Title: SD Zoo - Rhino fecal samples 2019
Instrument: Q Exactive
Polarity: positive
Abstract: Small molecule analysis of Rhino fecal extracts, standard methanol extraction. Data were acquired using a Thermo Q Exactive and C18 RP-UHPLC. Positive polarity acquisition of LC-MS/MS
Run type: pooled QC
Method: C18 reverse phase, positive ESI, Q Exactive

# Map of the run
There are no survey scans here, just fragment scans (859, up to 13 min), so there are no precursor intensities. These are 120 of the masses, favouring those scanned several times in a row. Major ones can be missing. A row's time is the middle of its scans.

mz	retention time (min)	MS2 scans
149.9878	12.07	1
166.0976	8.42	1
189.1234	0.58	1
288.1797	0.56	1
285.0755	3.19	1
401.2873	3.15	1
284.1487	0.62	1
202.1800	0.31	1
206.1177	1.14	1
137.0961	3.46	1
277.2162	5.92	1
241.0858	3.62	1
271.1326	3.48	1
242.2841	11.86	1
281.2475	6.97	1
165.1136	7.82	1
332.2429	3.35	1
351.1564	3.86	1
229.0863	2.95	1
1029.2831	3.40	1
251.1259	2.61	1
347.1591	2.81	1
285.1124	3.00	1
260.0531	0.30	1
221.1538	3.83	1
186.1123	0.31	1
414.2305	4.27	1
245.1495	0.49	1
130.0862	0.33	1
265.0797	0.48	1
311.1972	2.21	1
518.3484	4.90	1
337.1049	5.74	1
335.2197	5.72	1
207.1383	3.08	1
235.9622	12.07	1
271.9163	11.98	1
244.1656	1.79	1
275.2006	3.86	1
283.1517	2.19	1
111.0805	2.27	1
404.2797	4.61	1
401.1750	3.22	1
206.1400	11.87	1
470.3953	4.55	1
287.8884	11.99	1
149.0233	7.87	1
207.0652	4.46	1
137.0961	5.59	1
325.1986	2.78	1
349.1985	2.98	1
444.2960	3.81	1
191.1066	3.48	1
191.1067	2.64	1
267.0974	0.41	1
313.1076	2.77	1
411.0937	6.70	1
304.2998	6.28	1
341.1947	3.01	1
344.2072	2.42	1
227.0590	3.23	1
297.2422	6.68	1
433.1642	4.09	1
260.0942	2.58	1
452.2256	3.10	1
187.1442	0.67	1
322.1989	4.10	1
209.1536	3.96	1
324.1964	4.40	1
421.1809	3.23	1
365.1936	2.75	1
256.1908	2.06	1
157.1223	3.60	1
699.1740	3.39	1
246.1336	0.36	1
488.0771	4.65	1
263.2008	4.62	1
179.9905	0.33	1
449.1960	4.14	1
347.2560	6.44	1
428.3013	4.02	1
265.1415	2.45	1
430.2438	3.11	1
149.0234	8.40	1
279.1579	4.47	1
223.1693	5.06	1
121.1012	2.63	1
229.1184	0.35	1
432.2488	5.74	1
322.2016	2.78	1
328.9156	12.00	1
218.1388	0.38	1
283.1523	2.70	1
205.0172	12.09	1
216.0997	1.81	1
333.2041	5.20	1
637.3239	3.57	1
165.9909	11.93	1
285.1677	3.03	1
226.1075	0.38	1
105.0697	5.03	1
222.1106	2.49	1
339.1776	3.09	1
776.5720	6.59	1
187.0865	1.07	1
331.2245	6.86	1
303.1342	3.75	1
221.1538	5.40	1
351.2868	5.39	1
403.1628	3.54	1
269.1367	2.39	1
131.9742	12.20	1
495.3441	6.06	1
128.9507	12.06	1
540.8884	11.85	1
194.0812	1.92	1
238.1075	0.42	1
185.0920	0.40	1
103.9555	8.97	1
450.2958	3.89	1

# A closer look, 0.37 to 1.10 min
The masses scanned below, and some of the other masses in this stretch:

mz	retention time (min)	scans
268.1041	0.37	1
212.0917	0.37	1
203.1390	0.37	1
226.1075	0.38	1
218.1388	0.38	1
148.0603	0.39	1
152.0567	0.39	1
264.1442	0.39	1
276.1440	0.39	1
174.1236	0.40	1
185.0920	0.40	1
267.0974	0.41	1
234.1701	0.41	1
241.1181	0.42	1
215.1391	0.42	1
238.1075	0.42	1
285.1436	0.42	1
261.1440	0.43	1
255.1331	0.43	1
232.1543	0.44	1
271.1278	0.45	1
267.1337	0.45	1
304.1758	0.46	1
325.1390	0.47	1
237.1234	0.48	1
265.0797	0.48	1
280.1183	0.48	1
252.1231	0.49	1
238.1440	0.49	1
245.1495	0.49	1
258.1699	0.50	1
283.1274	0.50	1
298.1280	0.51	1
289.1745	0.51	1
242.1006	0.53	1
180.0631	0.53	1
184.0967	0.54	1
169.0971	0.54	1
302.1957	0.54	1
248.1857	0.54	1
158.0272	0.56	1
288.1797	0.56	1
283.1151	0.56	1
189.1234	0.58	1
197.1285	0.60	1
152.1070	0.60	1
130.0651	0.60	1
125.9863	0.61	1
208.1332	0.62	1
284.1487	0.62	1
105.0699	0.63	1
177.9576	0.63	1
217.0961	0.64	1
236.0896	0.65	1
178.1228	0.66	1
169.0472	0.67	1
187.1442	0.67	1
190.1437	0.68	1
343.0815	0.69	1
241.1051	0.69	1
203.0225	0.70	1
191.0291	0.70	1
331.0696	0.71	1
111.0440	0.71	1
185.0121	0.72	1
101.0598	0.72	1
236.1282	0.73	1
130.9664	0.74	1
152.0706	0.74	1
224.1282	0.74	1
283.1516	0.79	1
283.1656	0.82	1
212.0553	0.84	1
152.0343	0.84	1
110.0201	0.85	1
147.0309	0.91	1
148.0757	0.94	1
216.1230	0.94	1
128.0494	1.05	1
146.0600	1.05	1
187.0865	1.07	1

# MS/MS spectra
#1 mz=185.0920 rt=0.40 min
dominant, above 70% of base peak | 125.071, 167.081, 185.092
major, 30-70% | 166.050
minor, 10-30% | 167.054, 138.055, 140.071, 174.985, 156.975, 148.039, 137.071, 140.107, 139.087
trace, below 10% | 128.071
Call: The ion is C8H13N2O3+. (p = 1.00).
Annotated peaks: 125.071 C6H9N2O+ | 128.071 C6H10NO2+ | 137.071 C7H9N2O+ | 138.055 C7H8NO2+ | 139.087 C7H11N2O+ | 140.071 C7H10NO2+ | 167.081 C8H11N2O2+ | 185.092 C8H13N2O3+ (precursor)

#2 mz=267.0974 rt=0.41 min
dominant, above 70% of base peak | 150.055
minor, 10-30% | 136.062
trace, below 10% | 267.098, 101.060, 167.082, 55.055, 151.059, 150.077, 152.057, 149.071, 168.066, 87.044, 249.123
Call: Formula candidates: C12H15N2O5+ 0.83. If right, neutral C12H14N2O5, [M+H]+. Under C12H15N2O5+: fragments: 167.082 C8H11N2O2+, 150.055 C8H8NO2+, 101.060 C5H9O2+.

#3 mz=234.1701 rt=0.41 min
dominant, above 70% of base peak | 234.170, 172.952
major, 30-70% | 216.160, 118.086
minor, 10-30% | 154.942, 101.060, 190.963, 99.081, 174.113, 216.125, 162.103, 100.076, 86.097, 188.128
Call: Likely formula C11H23NO4 ([M+H]+, ion C11H24NO4+). (p = 0.72).
Annotated peaks: 86.097 C5H12N+ | 99.081 C6H11O+ | 100.076 C5H10NO+ | 101.060 C5H9O2+ | 118.086 C5H12NO2+ | 174.113 C8H16NO3+ | 188.128 C9H18NO3+ | 216.160 C11H22NO3+ | 234.170 C11H24NO4+ (precursor)

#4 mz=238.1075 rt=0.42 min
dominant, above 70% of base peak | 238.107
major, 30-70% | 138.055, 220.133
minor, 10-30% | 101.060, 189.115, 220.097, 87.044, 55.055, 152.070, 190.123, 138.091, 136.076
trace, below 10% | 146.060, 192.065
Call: Likely formula C12H15NO4 ([M+H]+, ion C12H16NO4+). (p = 0.72).
Annotated peaks: 55.055 C4H7+ | 87.044 C4H7O2+ | 101.060 C5H9O2+ | 136.076 C8H10NO+ | 138.055 C7H8NO2+ | 138.091 C8H12NO+ | 146.060 C9H8NO+ | 152.070 C8H10NO2+ | 192.065 C10H10NO3+ | 220.097 C12H14NO3+ | 238.107 C12H16NO4+ (precursor)

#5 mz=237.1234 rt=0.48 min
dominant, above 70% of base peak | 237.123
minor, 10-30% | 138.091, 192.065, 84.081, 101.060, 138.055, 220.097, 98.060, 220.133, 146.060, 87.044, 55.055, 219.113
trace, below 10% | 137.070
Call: The ion is C12H17N2O3+. (p = 0.99).
Annotated peaks: 55.055 C4H7+ | 84.081 C5H10N+ | 87.044 C4H7O2+ | 98.060 C5H8NO+ | 101.060 C5H9O2+ | 137.070 C7H9N2O+ | 138.055 C7H8NO2+ | 138.091 C8H12NO+ | 146.060 C9H8NO+ | 192.065 C10H10NO3+ | 219.113 C12H15N2O2+ | 220.097 C12H14NO3+ | 237.123 C12H17N2O3+ (precursor)

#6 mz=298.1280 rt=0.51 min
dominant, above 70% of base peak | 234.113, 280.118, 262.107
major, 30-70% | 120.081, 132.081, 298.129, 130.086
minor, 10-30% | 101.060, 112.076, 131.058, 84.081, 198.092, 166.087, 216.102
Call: Likely formula C14H19NO6 ([M+H]+, ion C14H20NO6+). (p = 0.95).
Annotated peaks: 84.081 C5H10N+ | 101.060 C5H9O2+ | 112.076 C6H10NO+ | 120.081 C8H10N+ | 130.086 C6H12NO2+ | 132.081 C9H10N+ | 166.087 C9H12NO2+ | 198.092 C13H12NO+ | 216.102 C13H14NO2+ | 234.113 C13H16NO3+ | 262.107 C14H16NO4+ | 280.118 C14H18NO5+ | 298.129 C14H20NO6+ (precursor)
Ranked candidates for C14H19NO6 [M+H]+: O=C(O)C(Cc1ccccc1)NCC1(O)OCC(O)C1O: 0.15 | O=C(O)C(Cc1ccccc1)NCC(=O)C(O)C(O)CO: 0.13 | other: 0.72

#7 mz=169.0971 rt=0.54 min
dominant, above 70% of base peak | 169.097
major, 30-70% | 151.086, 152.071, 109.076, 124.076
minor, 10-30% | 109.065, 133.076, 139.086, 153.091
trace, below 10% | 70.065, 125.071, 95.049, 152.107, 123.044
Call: The ion is C8H13N2O2+. (p = 0.99).
Annotated peaks: 70.065 C4H8N+ | 95.049 C6H7O+ | 109.065 C7H9O+ | 109.076 C6H9N2+ | 123.044 C7H7O2+ | 124.076 C7H10NO+ | 125.071 C6H9N2O+ | 133.076 C8H9N2+ | 139.086 C7H11N2O+ | 151.086 C8H11N2O+ | 152.071 C8H10NO2+ | 169.097 C8H13N2O2+ (precursor)

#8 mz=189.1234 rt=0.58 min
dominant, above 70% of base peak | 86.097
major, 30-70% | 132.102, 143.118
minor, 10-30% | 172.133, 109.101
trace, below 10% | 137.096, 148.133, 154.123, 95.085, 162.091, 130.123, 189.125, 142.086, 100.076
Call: Likely formula C8H16N2O3 ([M+H]+, ion C8H17N2O3+). (p = 0.96). Likely class: Carboxylic acids and derivatives.
Annotated peaks: 86.097 C5H12N+ | 95.085 C7H11+ | 130.123 C7H16NO+ | 132.102 C6H14NO2+ | 143.118 C7H15N2O+ | 189.125 C8H17N2O3+ (precursor)
Ranked candidates for C8H16N2O3 [M+H]+: Gly-Ile, CCC(C)C(NC(=O)CN)C(=O)O: 0.17 | Gly-Leu, CC(C)CC(NC(=O)CN)C(=O)O: 0.09 | other: 0.74

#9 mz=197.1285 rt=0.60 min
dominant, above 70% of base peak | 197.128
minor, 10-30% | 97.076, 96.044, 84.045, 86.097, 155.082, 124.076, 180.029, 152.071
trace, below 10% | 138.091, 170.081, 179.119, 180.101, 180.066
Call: The ion is C10H17N2O2+. (p = 1.00).
Annotated peaks: 84.045 C4H6NO+ | 86.097 C5H12N+ | 96.044 C5H6NO+ | 97.076 C5H9N2+ | 124.076 C7H10NO+ | 138.091 C8H12NO+ | 152.071 C8H10NO2+ | 155.082 C7H11N2O2+ | 179.119 C10H15N2O+ | 197.128 C10H17N2O2+ (precursor)

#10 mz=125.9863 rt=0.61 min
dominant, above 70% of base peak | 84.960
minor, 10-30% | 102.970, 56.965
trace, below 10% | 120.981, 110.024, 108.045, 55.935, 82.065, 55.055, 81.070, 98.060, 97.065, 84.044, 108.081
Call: Reads as calcium adduct ion (CaC3H4NO2+). (p = 0.65)

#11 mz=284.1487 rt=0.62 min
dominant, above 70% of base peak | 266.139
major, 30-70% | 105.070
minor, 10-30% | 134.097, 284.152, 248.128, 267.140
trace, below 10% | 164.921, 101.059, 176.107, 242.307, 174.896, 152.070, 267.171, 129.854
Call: Likely formula C14H21NO5 ([M+H]+, ion C14H22NO5+). (p = 0.97).
Annotated peaks: 101.059 C5H9O2+ | 105.070 C8H9+ | 134.097 C9H12N+ | 176.107 C11H14NO+ | 248.128 C14H18NO3+ | 266.139 C14H20NO4+ | 284.152 C14H22NO5+ (precursor)
Ranked candidates for C14H21NO5 [M+H]+: 3,4,5,6-tetrahydroxy-2-(2-phenylethylamino)hexanal, O=CC(NCCc1ccccc1)C(O)C(O)C(O)CO: 0.14 | OCC1OC(O)(CNCCc2ccccc2)C(O)C1O (in silico): 0.05 | OC1COC(O)(CNCCc2ccccc2)C(O)C1O (in silico): 0.05 | OCC1(O)OC(CNCCc2ccccc2)C(O)C1O: 0.03 | other: 0.73

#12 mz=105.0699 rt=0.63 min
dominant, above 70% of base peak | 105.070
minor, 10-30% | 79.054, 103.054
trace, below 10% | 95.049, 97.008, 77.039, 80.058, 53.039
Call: The ion is C8H9+. May be an in-source fragment.

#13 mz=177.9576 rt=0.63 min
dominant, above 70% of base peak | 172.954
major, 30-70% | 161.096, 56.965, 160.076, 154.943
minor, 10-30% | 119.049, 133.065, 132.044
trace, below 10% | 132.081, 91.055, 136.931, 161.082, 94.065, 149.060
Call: Reads as inorganic or metal-containing ion. (p = 0.80)

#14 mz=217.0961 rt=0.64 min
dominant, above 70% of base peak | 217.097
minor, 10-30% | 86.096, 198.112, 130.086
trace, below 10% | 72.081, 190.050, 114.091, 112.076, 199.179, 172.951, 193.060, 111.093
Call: Small ions: 114.091 C6H12NO+, 112.076 C6H10NO+, 86.096 C5H12N+, 72.081 C4H10N+.

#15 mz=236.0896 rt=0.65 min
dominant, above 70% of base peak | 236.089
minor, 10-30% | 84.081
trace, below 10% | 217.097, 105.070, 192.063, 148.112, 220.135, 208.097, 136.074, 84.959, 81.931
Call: Tentative composition C10H15NNaO4+. This scan alone may not settle the call. (p = 0.87).
Annotated peaks: 84.081 C5H10N+ | 105.070 C8H9+ | 136.074 C6H11NNaO+ | 192.063 C8H11NNaO3+ | 236.089 C10H15NNaO4+ (precursor)

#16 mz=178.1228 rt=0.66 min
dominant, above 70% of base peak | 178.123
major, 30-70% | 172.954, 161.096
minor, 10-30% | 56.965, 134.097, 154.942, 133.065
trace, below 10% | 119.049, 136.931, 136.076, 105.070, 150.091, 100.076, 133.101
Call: Tentative composition C11H16NO+.

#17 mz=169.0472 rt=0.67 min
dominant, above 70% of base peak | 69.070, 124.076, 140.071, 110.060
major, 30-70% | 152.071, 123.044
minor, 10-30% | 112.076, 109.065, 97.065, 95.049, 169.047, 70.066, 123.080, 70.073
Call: Small ions: 97.065 C6H9O+, 69.070 C5H9+.

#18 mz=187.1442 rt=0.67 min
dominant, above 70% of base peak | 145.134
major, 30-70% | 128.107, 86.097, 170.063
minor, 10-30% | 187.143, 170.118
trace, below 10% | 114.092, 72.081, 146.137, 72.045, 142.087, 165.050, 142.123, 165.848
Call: The ion is C9H19N2O2+. (p = 1.00). Likely class: Carboxylic acids and derivatives.
Annotated peaks: 72.045 C3H6NO+ | 72.081 C4H10N+ | 86.097 C5H12N+ | 114.092 C6H12NO+ | 128.107 C7H14NO+ | 142.087 C7H12NO2+ | 142.123 C8H16NO+ | 145.134 C7H17N2O+ | 170.118 C9H16NO2+ | 187.143 C9H19N2O2+ (precursor)

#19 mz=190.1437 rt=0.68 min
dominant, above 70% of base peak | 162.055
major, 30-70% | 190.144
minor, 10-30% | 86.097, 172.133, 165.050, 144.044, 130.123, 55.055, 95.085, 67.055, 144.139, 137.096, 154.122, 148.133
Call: The ion is C9H20NO3+. (p = 0.90).
Annotated peaks: 55.055 C4H7+ | 67.055 C5H7+ | 86.097 C5H12N+ | 95.085 C7H11+ | 130.123 C7H16NO+ | 137.096 C9H13O+ | 144.139 C8H18NO+ | 148.133 C7H18NO2+ | 154.122 C9H16NO+ | 172.133 C9H18NO2+ | 190.144 C9H20NO3+ (precursor)

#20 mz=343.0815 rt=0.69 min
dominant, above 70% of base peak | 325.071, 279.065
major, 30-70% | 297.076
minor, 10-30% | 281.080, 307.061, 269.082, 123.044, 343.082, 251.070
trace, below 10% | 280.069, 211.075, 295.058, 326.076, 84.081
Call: The ion is C18H15O7+. (p = 1.00).
Annotated peaks: 123.044 C7H7O2+ | 211.075 C14H11O2+ | 251.070 C16H11O3+ | 269.082 C16H13O4+ | 279.065 C17H11O4+ | 281.080 C17H13O4+ | 297.076 C17H13O5+ | 307.061 C18H11O5+ | 325.071 C18H13O6+ | 343.082 C18H15O7+ (precursor)

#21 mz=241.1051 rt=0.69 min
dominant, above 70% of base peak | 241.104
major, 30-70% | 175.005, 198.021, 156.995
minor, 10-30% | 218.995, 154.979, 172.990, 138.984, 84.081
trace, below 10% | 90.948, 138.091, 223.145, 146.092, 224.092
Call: Small ions: 138.091 C8H12NO+, 84.081 C5H10N+.

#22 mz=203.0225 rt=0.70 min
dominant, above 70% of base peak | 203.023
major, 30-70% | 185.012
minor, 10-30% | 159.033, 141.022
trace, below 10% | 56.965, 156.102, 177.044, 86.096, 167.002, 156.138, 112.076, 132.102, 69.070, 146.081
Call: Reads as calcium adduct ion (CaC6H11O5+). (p = 0.80)

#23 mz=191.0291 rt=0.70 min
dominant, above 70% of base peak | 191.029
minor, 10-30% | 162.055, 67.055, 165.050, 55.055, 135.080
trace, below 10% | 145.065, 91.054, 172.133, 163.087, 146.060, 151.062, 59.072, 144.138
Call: Small ions: 91.054 C7H7+.

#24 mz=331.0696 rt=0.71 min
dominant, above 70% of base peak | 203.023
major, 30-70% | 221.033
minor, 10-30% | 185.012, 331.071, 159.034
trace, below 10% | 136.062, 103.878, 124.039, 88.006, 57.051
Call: Mass differences fit C6H10O4 to 185.012. Small ions: 136.062 C5H6N5+, 124.039 C6H6NO2+.

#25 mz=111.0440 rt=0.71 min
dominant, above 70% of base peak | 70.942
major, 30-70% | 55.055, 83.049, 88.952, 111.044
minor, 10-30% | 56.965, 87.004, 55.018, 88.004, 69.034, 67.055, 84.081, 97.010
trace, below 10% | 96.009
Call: Mass differences fit CO to 83.049, C2H2O to 69.034, CO2 to 67.055. Small ions: 83.049 C5H7O+, 69.034 C4H5O+, 67.055 C5H7+, 55.055 C4H7+.

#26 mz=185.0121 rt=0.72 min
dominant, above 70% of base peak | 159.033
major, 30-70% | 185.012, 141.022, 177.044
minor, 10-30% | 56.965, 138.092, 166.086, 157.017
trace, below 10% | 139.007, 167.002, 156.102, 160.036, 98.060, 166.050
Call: Reads as calcium adduct ion (CaC6H9O4+). (p = 0.71)

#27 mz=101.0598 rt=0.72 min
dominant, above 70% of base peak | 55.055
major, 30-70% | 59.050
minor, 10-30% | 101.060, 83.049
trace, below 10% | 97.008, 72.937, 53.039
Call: The ion is C5H9O2+. (p = 1.00). Likely class: Lactones.
Annotated peaks: 55.055 C4H7+ | 59.050 C3H7O+ | 83.049 C5H7O+ | 101.060 C5H9O2+ (precursor)

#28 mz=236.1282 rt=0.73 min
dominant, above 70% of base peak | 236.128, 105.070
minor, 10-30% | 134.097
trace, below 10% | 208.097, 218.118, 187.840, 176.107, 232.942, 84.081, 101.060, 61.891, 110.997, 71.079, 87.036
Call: The ion is C13H18NO3+. (p = 0.99).
Annotated peaks: 84.081 C5H10N+ | 101.060 C5H9O2+ | 105.070 C8H9+ | 134.097 C9H12N+ | 176.107 C11H14NO+ | 208.097 C11H14NO3+ | 218.118 C13H16NO2+ | 236.128 C13H18NO3+ (precursor)

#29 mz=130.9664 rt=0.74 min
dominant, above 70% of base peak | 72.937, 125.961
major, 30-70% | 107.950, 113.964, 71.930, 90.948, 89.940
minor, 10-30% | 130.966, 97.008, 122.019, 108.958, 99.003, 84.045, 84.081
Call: Reads as inorganic or metal-containing ion. (p = 0.80)

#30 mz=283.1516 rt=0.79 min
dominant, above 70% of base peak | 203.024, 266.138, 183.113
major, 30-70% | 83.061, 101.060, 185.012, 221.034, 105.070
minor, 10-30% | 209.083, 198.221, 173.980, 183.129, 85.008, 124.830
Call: Small ions: 105.070 C8H9+, 101.060 C5H9O2+, 83.061 C4H7N2+.

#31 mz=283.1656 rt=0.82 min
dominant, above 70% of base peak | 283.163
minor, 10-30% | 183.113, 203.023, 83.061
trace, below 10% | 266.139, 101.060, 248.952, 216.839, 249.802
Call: Mass differences fit NH3 to 266.139. Small ions: 101.060 C5H9O2+, 83.061 C4H7N2+.

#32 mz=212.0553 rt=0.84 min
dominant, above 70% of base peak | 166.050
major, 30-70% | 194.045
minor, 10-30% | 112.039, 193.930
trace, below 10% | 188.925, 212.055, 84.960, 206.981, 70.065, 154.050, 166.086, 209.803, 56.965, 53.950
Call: Likely formula C9H9NO5 ([M+H]+, ion C9H10NO5+). (p = 0.98).
Annotated peaks: 112.039 C5H6NO2+ | 154.050 C7H8NO3+ | 166.050 C8H8NO3+ | 194.045 C9H8NO4+ | 212.055 C9H10NO5+ (precursor)
Ranked candidates for C9H9NO5 [M+H]+: DIMBOA, COc1ccc2c(c1)OC(O)C(=O)N2O: 0.35 | 4-(3,5-dihydroxy-2-pyridinyl)-4-oxobutanoic acid, O=C(O)CCC(=O)c1ncc(O)cc1O: 0.04 | O=C(O)CNc1cc(C(=O)O)ccc1O (in silico): 0.03 | other: 0.58

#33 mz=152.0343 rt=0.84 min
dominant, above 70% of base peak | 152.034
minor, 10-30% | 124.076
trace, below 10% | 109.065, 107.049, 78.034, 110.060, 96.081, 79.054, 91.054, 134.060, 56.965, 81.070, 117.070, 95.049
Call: Mass differences fit C2H2O3 to 78.034. Small ions: 78.034 C5H4N+.

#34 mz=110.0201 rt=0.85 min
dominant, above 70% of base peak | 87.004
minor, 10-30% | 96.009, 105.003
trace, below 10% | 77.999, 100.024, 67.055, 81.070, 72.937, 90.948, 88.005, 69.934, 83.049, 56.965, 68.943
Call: Reads as inorganic or metal-containing ion. This scan alone may not settle the call. (p = 0.89)

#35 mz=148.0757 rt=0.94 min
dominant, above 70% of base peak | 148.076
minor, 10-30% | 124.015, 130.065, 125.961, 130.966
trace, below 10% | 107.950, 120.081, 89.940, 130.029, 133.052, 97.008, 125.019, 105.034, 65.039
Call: Likely formula C9H9NO ([M+H]+, ion C9H10NO+).

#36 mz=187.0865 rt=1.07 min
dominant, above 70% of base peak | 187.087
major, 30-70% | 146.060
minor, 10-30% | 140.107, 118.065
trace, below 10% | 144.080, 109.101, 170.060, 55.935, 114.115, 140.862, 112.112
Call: The ion is C11H11N2O+. (p = 1.00).
Annotated peaks: 118.065 C8H8N+ | 144.080 C10H10N+ | 146.060 C9H8NO+ | 170.060 C11H8NO+ | 187.087 C11H11N2O+ (precursor)

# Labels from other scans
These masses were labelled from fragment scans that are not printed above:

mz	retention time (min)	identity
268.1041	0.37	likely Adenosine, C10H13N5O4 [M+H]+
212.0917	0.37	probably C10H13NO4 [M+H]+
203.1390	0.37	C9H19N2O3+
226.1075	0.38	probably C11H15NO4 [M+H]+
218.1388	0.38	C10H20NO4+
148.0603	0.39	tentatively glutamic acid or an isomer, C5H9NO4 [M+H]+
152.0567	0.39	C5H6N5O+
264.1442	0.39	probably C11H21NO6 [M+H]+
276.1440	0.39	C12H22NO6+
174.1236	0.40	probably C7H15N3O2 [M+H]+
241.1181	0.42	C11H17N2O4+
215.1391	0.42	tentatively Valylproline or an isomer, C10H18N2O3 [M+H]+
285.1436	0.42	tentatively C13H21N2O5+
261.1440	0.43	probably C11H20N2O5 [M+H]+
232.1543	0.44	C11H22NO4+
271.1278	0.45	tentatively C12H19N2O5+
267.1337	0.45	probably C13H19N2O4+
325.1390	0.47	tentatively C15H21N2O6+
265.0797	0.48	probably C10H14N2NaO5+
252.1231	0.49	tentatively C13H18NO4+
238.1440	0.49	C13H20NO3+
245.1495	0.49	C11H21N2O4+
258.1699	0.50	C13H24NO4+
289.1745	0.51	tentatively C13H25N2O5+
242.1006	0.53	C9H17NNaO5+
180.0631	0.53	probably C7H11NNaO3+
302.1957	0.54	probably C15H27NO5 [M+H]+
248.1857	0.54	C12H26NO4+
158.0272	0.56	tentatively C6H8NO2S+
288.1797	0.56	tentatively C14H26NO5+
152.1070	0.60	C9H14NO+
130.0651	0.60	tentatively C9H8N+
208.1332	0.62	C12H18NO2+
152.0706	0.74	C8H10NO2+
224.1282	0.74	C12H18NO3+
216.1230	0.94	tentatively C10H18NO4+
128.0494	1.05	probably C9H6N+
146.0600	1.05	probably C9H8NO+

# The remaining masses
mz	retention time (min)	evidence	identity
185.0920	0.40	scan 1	C8H13N2O3+
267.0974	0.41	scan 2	unknown
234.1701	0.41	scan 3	probably C11H23NO4 [M+H]+
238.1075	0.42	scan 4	probably C12H15NO4 [M+H]+
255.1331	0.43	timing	probably [M+NH4]+ of the molecule that gives 238.1075 (C12H15NO4)
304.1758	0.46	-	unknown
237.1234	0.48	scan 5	C12H17N2O3+
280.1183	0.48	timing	probably [M+H-H2O]+ of the molecule that gives 298.1280 (C14H19NO6)
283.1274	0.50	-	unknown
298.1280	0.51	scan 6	probably C14H19NO6 [M+H]+
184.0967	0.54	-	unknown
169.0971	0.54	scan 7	C8H13N2O2+
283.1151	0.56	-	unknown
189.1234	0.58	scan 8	probably C8H16N2O3 [M+H]+
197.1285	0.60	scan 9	C10H17N2O2+
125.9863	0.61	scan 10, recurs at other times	probably a calcium adduct ion (perhaps background, or a peak's tail)
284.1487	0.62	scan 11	probably C14H21NO5 [M+H]+
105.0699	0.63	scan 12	probably C8H9+
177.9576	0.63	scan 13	probably an inorganic or metal-containing ion
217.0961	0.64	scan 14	unknown
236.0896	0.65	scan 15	tentatively C10H15NNaO4+
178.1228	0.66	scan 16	tentatively C11H16NO+
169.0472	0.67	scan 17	unknown
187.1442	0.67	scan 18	C9H19N2O2+
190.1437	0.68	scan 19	C9H20NO3+
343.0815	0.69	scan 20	C18H15O7+
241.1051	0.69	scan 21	unknown
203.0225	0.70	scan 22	probably a calcium adduct ion
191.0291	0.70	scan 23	unknown
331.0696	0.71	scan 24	unknown
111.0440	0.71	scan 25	unknown
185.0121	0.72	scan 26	probably a calcium adduct ion
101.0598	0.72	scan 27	C5H9O2+
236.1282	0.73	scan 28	C13H18NO3+
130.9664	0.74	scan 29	probably an inorganic or metal-containing ion
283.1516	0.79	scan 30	unknown
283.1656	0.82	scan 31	unknown
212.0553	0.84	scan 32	probably C9H9NO5 [M+H]+
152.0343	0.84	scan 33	unknown
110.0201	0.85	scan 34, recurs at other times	probably an inorganic or metal-containing ion (perhaps background, or a peak's tail)
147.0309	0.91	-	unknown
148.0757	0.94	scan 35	probably C9H9NO [M+H]+
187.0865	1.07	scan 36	C11H11N2O+

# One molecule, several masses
- At 0.42 min, 2 masses probably come from one molecule, C12H15NO4: 238.1075 [M+H]+ and 255.1331 [M+NH4]+.
- At 0.51 min, 2 masses probably come from one molecule, C14H19NO6: 298.1280 [M+H]+ and 280.1183 [M+H-H2O]+.